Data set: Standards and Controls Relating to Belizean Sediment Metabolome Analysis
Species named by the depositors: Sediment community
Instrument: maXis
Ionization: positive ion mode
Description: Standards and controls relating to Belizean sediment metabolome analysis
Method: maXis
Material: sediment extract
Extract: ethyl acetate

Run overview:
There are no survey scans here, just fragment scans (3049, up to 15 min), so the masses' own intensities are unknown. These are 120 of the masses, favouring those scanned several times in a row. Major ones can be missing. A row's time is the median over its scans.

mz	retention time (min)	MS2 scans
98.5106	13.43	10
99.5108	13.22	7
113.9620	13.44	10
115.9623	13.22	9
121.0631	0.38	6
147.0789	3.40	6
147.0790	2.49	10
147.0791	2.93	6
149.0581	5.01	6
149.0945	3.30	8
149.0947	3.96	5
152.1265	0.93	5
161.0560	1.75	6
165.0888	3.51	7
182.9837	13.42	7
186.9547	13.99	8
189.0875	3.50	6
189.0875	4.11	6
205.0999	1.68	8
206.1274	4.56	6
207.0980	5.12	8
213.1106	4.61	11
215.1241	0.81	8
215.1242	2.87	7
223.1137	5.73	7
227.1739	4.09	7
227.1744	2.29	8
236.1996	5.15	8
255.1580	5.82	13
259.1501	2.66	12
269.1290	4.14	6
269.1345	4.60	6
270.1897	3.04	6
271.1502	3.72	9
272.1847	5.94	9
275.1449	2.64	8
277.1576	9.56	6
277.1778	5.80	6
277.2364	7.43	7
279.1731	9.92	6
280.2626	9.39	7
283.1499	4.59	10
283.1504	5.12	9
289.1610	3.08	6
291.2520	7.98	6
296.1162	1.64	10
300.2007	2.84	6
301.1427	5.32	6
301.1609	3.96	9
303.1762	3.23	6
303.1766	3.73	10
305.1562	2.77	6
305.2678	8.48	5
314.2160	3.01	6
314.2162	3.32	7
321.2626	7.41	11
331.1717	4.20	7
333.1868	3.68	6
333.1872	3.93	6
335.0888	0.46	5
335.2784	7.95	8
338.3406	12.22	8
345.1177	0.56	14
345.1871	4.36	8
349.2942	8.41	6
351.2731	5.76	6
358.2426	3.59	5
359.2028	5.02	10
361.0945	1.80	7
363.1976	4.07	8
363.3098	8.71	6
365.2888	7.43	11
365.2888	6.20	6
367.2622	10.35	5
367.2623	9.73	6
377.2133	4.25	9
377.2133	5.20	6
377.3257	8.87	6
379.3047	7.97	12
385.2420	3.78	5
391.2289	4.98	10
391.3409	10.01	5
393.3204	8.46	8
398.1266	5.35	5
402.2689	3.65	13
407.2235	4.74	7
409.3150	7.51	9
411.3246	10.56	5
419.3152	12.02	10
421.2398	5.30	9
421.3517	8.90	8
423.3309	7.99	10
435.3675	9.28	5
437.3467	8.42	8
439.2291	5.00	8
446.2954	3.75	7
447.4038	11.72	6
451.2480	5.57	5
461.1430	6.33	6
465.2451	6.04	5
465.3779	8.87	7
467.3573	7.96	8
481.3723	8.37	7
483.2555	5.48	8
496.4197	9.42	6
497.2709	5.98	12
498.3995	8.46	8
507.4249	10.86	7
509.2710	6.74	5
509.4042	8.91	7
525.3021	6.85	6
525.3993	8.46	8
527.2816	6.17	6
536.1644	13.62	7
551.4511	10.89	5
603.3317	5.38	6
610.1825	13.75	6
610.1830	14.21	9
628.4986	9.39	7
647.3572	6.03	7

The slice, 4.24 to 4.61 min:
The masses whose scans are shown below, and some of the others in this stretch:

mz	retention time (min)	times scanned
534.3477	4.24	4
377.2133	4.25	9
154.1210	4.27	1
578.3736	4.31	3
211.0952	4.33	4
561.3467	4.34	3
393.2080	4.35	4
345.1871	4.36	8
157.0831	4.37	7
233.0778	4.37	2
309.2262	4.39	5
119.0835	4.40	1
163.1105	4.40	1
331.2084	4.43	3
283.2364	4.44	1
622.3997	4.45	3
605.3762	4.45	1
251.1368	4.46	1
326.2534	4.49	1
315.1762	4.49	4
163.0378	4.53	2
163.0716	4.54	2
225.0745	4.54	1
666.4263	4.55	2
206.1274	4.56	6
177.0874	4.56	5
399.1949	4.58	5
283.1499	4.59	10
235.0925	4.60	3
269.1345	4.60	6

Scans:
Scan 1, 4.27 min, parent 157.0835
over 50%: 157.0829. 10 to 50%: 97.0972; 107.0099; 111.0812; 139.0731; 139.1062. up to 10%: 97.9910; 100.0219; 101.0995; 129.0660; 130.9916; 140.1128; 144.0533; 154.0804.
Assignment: Best ion formula, uncertain: C6H14NaO3+. A better scan would help confirm this.

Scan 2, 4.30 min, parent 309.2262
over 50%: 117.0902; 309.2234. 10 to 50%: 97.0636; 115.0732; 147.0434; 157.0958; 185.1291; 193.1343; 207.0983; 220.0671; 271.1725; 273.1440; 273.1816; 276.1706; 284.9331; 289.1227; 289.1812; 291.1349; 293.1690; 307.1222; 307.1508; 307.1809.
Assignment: Low-mass fragments fit 157.0958 C7H13N2O2+, 117.0902 C6H13O2+.

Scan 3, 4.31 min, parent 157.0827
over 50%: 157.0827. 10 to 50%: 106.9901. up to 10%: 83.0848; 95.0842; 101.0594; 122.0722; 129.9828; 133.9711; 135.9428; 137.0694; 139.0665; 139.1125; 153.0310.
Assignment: Best ion formula, uncertain: C6H14NaO3+. A better scan would help confirm this.

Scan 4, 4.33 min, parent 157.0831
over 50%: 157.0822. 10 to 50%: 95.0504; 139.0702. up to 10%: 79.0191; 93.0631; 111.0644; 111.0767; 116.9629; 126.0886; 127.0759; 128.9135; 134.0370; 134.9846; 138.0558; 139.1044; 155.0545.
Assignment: Best ion formula, uncertain: C6H14NaO3+. A better scan would help confirm this.

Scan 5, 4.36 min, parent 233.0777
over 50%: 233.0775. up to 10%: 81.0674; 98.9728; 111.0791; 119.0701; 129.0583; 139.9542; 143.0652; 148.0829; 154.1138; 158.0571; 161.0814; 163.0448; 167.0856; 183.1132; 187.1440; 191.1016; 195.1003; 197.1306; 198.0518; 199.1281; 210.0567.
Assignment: Best ion formula, uncertain: C11H14NaO4+.

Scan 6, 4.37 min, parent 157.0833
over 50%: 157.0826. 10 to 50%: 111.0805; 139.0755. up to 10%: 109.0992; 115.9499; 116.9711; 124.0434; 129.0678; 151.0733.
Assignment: Best ion formula, uncertain: C6H14NaO3+. A better scan would help confirm this.

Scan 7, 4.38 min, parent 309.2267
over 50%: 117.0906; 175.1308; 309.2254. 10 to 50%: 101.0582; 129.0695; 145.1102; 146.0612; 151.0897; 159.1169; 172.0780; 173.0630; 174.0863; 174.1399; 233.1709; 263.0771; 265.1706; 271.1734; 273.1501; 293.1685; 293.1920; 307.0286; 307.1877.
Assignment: Best ion formula, uncertain: C15H33O6+. Some main peaks are unassigned, so the spectrum may be mixed.

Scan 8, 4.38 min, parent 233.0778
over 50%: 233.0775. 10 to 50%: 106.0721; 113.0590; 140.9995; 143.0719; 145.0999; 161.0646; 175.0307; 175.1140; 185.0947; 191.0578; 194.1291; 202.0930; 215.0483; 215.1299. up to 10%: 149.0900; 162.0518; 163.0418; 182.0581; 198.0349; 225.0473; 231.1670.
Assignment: Best ion formula, uncertain: C11H14NaO4+. This ion alone may not settle the call.

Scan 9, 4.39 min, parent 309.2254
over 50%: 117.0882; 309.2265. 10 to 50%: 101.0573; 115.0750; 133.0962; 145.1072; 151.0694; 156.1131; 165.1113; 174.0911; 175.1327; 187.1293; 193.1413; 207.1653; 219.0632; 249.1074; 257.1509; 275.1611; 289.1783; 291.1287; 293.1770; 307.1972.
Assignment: Low-mass fragments fit 145.1072 C5H13N4O+, 133.0962 C5H13N2O2+.

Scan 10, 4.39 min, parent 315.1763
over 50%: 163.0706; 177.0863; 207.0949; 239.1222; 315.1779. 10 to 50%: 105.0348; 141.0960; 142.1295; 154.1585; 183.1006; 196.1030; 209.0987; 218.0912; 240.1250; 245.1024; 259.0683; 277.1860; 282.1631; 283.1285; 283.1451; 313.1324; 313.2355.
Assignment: Not annotated.

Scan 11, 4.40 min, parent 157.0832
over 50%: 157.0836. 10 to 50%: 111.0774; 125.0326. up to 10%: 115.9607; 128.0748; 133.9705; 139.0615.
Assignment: Likely formula C6H14O3 ([M+Na]+, ion C6H14NaO3+).

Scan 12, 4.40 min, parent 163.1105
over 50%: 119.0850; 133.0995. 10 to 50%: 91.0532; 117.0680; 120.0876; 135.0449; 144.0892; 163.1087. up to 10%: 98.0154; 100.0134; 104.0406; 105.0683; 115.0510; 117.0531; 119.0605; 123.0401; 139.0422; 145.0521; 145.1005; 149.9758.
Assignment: Neutral losses: CH2O to 133.0995, C2H6O to 117.0680. Low-mass fragments fit 145.1005 C11H13+, 119.0850 C9H11+, 91.0532 C7H7+.

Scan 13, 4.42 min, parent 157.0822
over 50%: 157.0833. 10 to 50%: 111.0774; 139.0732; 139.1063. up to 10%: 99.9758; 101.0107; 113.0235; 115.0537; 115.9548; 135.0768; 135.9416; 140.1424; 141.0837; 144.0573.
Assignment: Neutral losses: CH2O2 to 111.0774.

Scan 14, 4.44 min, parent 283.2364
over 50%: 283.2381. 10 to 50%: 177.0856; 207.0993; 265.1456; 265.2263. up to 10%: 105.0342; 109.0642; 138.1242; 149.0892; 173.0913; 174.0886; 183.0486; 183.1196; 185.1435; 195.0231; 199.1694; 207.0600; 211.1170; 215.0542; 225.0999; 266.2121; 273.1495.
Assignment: Low-mass fragments fit 109.0642 C7H9O+.

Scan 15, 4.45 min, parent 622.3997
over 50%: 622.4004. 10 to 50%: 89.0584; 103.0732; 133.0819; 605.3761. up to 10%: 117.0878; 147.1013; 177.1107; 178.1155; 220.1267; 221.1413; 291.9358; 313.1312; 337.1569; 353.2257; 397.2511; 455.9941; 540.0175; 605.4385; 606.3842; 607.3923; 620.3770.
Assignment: Low-mass fragments fit 147.1013 C7H15O3+, 89.0584 C4H9O2+. Often a marker: 89.0584 (polyethylene glycol unit); isomers are possible.

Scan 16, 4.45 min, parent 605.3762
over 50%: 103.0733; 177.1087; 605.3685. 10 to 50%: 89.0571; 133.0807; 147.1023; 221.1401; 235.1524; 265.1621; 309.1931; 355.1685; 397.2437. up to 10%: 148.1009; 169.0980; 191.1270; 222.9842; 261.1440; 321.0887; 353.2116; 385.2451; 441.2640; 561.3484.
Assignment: Best ion formula, uncertain: C27H57O14+. This ion alone may not settle the call.

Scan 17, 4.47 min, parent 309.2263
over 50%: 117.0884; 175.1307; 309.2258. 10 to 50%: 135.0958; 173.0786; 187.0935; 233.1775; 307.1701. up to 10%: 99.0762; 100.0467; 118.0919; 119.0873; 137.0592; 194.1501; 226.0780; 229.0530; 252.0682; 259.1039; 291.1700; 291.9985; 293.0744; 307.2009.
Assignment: Best ion formula, uncertain: C15H33O6+. This spectrum alone may not be enough to confirm it.

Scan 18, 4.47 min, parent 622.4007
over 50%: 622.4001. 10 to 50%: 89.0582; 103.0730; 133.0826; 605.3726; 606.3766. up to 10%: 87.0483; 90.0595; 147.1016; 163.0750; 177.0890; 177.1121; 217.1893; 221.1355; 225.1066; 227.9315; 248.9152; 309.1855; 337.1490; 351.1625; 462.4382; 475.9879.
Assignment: Best ion formula, uncertain: C27H60NO14+. A better scan would help confirm this.

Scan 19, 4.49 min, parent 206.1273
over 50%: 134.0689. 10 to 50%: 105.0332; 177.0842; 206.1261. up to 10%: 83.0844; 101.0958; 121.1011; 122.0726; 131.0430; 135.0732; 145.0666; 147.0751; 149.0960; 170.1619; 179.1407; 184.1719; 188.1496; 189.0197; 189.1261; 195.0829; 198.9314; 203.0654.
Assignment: Low-mass fragments fit 101.0958 C6H13O+.

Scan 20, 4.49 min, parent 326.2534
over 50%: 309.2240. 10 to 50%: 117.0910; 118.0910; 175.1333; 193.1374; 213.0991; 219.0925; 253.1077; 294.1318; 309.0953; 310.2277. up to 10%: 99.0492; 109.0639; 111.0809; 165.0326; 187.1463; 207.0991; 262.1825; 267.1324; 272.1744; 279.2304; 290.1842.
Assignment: Low-mass fragments fit 109.0639 C7H9O+.

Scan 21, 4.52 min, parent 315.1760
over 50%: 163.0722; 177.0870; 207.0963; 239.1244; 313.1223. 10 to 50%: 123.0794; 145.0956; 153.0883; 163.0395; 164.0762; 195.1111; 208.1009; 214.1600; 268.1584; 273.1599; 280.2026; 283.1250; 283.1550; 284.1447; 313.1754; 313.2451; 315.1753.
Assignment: Low-mass fragments fit 145.0956 C6H13N2O2+, 123.0794 C8H11O+.

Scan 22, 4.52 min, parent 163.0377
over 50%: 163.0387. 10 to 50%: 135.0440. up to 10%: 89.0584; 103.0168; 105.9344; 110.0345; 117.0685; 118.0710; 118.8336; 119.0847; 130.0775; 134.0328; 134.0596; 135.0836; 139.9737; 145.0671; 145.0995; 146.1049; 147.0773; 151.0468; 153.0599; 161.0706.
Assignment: Low-mass fragments fit 89.0584 C4H9O2+. Often a marker: 89.0584 (polyethylene glycol unit); isomers are possible.

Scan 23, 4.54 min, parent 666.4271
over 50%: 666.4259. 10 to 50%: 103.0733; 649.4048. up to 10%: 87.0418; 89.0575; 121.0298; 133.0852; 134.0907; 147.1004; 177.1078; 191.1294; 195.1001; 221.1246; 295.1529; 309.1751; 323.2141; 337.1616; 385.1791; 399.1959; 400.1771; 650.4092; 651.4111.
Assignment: Best ion formula, uncertain: C29H64NO15+.

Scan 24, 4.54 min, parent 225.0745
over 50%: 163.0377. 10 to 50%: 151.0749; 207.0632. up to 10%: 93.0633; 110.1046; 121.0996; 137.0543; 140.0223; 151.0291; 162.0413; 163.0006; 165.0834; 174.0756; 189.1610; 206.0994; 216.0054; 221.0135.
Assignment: Candidate ion formulas, none certain: C11H13O5+ 0.83. Top candidate: [M+H]+ of C11H12O5. Under C11H13O5+: fragments: 207.0632 C11H11O4+, 163.0377 C9H7O3+, 151.0749 C9H11O2+. Neutral losses: H2O to 207.0632.

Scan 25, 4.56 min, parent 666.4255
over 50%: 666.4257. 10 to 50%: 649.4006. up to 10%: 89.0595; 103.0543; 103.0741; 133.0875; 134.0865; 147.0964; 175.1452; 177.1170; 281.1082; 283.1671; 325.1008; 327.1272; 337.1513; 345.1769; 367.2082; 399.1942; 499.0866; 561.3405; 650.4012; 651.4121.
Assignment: Best ion formula, uncertain: C29H64NO15+. A better scan would help confirm this.

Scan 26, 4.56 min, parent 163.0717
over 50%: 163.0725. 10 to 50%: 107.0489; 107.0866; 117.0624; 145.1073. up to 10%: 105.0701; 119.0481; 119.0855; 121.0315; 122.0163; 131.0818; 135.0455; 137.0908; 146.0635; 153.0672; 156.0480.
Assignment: Unassigned.

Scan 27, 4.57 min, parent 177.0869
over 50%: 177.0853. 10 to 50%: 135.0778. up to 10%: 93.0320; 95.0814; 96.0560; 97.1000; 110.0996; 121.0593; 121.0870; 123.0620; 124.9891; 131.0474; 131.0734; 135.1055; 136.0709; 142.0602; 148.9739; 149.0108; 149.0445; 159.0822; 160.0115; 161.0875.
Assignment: Best ion formula, uncertain: C6H13N2O4+. May be an in-source fragment.

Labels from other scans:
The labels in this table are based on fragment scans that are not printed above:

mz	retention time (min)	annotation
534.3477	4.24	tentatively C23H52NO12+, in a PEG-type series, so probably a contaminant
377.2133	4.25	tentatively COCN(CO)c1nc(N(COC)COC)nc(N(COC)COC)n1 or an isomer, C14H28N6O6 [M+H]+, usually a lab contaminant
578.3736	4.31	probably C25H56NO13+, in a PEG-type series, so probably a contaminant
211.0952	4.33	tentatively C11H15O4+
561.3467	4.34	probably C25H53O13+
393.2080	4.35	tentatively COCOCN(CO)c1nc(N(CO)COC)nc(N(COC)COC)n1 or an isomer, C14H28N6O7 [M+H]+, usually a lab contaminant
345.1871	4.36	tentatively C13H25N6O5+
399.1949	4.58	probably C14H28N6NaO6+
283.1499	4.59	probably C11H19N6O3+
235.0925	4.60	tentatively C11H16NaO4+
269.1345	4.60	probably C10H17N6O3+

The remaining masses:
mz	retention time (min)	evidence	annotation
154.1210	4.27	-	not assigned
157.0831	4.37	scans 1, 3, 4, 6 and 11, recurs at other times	probably C6H14O3 [M+Na]+ (perhaps background, or a peak's tail)
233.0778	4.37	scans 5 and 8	tentatively C11H14NaO4+
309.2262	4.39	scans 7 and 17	tentatively C15H33O6+ (the spectrum may be mixed)
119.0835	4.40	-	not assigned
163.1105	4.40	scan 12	not assigned
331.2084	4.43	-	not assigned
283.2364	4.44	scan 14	not assigned
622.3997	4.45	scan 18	tentatively C27H60NO14+, in a PEG-type series, so probably a contaminant
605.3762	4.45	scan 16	tentatively C27H57O14+
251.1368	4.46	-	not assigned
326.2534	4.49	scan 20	not assigned
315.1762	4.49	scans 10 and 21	not assigned
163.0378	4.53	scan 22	not assigned
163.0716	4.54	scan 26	not assigned
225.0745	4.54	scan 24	not assigned
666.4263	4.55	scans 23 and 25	tentatively C29H64NO15+, in a PEG-type series, so probably a contaminant
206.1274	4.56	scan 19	not assigned
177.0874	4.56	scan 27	tentatively C6H13N2O4+